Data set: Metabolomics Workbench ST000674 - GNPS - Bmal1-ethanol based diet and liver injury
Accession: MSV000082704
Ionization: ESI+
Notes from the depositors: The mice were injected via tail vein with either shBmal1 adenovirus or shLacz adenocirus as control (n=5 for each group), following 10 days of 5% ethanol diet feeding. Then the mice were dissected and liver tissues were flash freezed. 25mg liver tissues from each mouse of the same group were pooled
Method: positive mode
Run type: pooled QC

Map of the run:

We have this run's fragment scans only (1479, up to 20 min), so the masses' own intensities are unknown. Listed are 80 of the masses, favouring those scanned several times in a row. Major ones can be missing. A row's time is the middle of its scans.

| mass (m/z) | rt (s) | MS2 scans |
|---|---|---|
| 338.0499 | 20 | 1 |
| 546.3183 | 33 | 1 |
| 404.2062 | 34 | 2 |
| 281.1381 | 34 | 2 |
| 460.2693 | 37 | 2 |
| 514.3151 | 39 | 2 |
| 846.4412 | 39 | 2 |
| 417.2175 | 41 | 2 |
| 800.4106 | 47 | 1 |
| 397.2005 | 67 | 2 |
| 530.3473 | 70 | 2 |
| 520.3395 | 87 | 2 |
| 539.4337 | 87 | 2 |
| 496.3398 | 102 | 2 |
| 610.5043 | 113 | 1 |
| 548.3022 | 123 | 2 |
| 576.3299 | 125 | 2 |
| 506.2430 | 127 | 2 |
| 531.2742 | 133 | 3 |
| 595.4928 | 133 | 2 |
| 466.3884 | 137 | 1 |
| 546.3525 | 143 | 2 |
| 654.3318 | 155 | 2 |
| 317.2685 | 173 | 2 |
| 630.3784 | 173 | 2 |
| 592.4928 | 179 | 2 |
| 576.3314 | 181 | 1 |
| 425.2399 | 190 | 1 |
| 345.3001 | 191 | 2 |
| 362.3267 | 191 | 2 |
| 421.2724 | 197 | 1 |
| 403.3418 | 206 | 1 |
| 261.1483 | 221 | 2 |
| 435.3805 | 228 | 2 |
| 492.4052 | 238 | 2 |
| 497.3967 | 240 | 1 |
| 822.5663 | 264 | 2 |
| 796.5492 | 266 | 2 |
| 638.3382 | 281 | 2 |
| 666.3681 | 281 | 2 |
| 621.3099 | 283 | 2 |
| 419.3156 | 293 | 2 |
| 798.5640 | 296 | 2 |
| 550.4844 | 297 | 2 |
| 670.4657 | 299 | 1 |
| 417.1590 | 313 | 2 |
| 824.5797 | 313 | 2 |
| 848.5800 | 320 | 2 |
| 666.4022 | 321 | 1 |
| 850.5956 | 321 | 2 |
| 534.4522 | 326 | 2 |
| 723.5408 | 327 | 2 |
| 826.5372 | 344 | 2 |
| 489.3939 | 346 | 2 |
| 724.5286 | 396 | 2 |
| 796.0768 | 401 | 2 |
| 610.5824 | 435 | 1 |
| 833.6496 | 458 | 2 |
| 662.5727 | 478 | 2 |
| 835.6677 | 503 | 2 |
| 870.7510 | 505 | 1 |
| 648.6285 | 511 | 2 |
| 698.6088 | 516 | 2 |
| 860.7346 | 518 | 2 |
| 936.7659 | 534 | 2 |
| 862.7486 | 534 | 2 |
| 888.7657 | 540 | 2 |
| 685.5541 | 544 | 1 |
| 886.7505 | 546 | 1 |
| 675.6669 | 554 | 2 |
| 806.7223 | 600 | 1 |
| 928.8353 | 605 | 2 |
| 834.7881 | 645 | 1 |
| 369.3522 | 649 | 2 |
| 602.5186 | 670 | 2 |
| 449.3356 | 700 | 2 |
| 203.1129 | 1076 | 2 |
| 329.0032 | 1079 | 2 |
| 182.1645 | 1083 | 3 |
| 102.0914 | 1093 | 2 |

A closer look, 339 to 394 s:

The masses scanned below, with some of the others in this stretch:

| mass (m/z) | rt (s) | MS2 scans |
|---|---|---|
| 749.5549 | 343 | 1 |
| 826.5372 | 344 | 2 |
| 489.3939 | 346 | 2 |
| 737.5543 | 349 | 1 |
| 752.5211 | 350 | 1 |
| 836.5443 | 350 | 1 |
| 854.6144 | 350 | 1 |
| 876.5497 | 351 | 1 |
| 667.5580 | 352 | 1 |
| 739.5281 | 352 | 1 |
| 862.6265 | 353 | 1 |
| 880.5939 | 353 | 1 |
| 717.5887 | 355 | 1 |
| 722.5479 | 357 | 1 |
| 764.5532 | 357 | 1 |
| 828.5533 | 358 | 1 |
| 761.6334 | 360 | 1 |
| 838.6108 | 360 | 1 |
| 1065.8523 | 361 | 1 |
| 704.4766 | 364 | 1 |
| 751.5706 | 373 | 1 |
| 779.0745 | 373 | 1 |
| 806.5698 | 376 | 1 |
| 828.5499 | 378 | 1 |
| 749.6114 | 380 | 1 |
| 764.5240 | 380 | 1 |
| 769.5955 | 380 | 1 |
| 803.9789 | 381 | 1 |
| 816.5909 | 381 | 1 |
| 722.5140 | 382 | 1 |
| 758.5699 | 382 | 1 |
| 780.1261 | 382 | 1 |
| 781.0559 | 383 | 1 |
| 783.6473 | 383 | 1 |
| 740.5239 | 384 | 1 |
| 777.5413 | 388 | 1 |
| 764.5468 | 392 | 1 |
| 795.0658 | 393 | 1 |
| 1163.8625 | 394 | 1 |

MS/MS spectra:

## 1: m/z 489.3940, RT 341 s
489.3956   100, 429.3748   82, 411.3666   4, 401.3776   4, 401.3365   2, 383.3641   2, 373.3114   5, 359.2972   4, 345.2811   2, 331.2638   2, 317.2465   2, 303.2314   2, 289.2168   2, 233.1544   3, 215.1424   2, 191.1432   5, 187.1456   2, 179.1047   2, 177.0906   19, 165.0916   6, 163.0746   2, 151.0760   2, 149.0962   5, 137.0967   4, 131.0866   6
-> Ion formula C31H53O4+; adduct and structure open. Confidence 0.98.
Peaks:
- m/z 489.3956 C31H53O4+ (precursor)
- m/z 429.3748 C29H49O2+
- m/z 401.3776 C28H49O+
- m/z 373.3114 C25H41O2+
- m/z 359.2972 C24H39O2+
- m/z 191.1432 C13H19O+
- m/z 177.0906 C11H13O2+
- m/z 165.0916 C10H13O2+
- m/z 149.0962 C10H13O+
- m/z 137.0967 C9H13O+
- m/z 131.0866 C10H11+

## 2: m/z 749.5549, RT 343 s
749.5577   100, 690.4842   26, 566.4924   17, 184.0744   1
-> Ion C41H79N2NaO6P+, likely [M+Na]+ of C41H79N2O6P; structure open. Confidence 0.99. Class: Sphingolipids.
Peaks:
- m/z 749.5577 C41H79N2NaO6P+ (precursor)
- m/z 690.4842 C38H70NNaO6P+

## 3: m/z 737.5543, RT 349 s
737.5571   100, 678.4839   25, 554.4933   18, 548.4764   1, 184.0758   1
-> Ion C40H79N2NaO6P+, likely [M+Na]+ of C40H79N2O6P; structure open. Confidence 0.98.
Peaks:
- m/z 737.5571 C40H79N2NaO6P+ (precursor)
- m/z 678.4839 C37H70NNaO6P+

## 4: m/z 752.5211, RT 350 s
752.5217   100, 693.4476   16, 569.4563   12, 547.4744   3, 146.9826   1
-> Ion C40H76NNaO8P+, likely [M+Na]+ of C40H76NO8P; structure open. Confidence 0.98. Class: Glycerophospholipids.
Peaks:
- m/z 752.5217 C40H76NNaO8P+ (precursor)
- m/z 693.4476 C37H67NaO8P+
- m/z 146.9826 C2H5NaO4P+

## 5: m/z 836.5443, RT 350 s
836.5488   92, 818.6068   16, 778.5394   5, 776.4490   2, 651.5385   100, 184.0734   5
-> PS 40:6, C46H78NO10P, [M+H]+; phosphatidylserine by its class-specific fragments.
Peaks:
- m/z 836.5488 C46H79NO10P+ (precursor)
- m/z 778.5394 C44H77NO8P+

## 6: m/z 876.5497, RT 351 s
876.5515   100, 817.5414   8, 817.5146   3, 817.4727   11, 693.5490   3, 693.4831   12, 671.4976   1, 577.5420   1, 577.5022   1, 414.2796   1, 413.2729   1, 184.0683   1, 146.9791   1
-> Ion C50H80NNaO8P+, likely [M+Na]+ of C50H80NO8P; structure open. Confidence 0.91. Class: Glycerophospholipids.

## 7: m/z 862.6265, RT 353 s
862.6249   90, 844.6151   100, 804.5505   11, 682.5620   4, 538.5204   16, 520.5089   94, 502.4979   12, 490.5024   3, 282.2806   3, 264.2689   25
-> Ion formula C46H88NO13+; adduct and structure open. Confidence 1.00. Class: Sphingolipids.
Peaks:
- m/z 862.6249 C46H88NO13+ (precursor)
- m/z 844.6151 C46H86NO12+
- m/z 804.5505 C42H78NO13+
- m/z 682.5620 C40H76NO7+
- m/z 538.5204 C34H68NO3+
- m/z 520.5089 C34H66NO2+
- m/z 502.4979 C34H64NO+
- m/z 264.2689 C18H34N+

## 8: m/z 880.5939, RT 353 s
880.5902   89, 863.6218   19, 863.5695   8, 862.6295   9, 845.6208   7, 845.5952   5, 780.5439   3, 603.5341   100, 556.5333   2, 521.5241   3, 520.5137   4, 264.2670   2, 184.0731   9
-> PI 36:2, C45H83O13P, [M+NH4]+; phosphatidylinositol by its class-specific fragments. Only the total of carbons and double bonds is known.
Peaks:
- m/z 880.5902 C45H87NO13P+ (precursor)
- m/z 863.5695 C45H84O13P+
- m/z 603.5341 C39H71O4+

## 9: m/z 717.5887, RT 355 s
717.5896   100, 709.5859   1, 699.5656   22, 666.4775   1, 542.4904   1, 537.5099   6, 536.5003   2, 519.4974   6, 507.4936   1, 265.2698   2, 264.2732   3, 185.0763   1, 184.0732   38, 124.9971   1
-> SM 35:1;O2, C40H81N2O6P, [M+H]+; sphingomyelin by its class-specific fragments.
Peaks:
- m/z 717.5896 C40H82N2O6P+ (precursor)
- m/z 519.4974 C38H63+
- m/z 184.0732 C5H15NO4P+

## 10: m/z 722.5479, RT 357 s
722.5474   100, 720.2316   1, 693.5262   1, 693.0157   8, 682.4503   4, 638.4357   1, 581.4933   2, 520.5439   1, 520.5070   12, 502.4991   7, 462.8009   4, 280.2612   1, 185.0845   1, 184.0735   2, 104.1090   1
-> Ion formula C40H78NNaO6P+; adduct and structure open. Another ion of the same compound would help confirm this. Confidence 0.97.
Peaks:
- m/z 722.5474 C40H78NNaO6P+ (precursor)
- m/z 693.5262 C39H75NaO6P+
- m/z 520.5439 C35H70NO+
- m/z 280.2612 C16H35NNaO+

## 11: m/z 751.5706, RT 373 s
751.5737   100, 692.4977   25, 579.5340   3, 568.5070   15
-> Lipid SM 36:2;O2 (C41H81N2O6P, [M+Na]+); chains and positions are not fixed. Confidence 1.00.
Peaks:
- m/z 751.5737 C41H81N2NaO6P+ (precursor)
- m/z 692.4977 C38H72NNaO6P+

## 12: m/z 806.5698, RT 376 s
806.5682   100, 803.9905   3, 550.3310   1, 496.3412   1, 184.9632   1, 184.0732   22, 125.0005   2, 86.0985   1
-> phosphatidylcholine; PC 38:6; C46H80NO8P; [M+H]+.
Peaks:
- m/z 806.5682 C46H81NO8P+ (precursor)
- m/z 184.0732 C5H15NO4P+
- m/z 125.0005 C2H6O4P+

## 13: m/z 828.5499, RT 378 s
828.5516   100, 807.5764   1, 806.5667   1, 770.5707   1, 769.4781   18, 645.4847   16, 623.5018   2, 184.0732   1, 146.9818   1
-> Comes out with scan 12, and together they fit one molecule, C46H80NO8P, as [M+H]+ there and [M+Na]+ here. So this ion is probably C46H80NNaO8P+.
Peaks:
- m/z 828.5516 C46H80NNaO8P+ (precursor)
- m/z 769.4781 C43H71NaO8P+

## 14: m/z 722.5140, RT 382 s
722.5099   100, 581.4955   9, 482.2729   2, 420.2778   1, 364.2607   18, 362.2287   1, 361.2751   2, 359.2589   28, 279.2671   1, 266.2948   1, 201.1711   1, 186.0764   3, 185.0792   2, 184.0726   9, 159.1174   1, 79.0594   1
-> Ion formula C41H73NO7P+; adduct and structure open. Confidence 1.00. Class: Glycerophospholipids.
Peaks:
- m/z 722.5099 C41H73NO7P+ (precursor)
- m/z 581.4955 C39H65O3+
- m/z 364.2607 C18H39NO4P+
- m/z 361.2751 C23H37O3+
- m/z 359.2589 C23H35O3+
- m/z 184.0726 C5H15NO4P+

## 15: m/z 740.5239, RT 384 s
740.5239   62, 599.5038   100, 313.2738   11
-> Ion formula C41H75NO8P+; adduct and structure open. Confidence 1.00. Class: Glycerophospholipids.
Peaks:
- m/z 740.5239 C41H75NO8P+ (precursor)
- m/z 599.5038 C39H67O4+
- m/z 313.2738 C19H37O3+

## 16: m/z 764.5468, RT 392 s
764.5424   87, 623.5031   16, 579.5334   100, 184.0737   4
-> Lipid: PS 34:0 (C40H78NO10P, [M+H]+).
Peaks:
- m/z 764.5424 C40H79NO10P+ (precursor)
- m/z 623.5031 C34H72O7P+
- m/z 579.5334 C37H71O4+

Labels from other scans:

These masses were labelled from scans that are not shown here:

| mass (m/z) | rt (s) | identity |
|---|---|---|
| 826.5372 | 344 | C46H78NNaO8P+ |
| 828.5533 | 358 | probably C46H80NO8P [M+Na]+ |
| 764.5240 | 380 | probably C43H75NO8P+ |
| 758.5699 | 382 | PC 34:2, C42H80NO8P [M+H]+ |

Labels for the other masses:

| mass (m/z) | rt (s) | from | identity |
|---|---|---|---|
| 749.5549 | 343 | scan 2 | probably C41H79N2O6P [M+Na]+ |
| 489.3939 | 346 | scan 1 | C31H53O4+ |
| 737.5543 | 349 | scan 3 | probably C40H79N2O6P [M+Na]+ |
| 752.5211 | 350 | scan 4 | probably C40H76NO8P [M+Na]+ |
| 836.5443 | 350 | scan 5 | PS 40:6, C46H78NO10P [M+H]+ |
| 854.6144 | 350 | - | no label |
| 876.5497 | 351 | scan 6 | probably C50H80NO8P [M+Na]+ |
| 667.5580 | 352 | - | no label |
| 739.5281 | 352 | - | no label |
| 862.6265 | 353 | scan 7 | C46H88NO13+ |
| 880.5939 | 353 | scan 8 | PI 36:2, C45H83O13P [M+NH4]+ |
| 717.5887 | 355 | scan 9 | SM 35:1;O2, C40H81N2O6P [M+H]+ |
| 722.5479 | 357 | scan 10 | probably C40H78NNaO6P+ |
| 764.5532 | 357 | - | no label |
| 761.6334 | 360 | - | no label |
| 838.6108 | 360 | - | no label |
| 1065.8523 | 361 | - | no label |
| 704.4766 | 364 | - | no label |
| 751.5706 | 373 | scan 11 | SM 36:2;O2, C41H81N2O6P [M+Na]+ |
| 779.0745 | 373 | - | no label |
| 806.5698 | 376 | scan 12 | PC 38:6, C46H80NO8P [M+H]+ |
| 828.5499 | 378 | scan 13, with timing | probably [M+Na]+ of the molecule that gives 806.5698 (PC 38:6) |
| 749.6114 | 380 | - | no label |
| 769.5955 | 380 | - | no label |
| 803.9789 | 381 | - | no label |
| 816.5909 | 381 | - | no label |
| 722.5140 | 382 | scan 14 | C41H73NO7P+ |
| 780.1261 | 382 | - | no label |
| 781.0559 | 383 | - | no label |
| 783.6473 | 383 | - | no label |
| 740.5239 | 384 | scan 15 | C41H75NO8P+ |
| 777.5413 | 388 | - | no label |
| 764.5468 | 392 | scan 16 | PS 34:0, C40H78NO10P [M+H]+ |
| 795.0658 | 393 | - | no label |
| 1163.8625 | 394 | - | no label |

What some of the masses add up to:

- At 376 s, 2 masses probably come from one molecule, PC 38:6 (C46H80NO8P): 806.5698 [M+H]+ and 828.5499 [M+Na]+.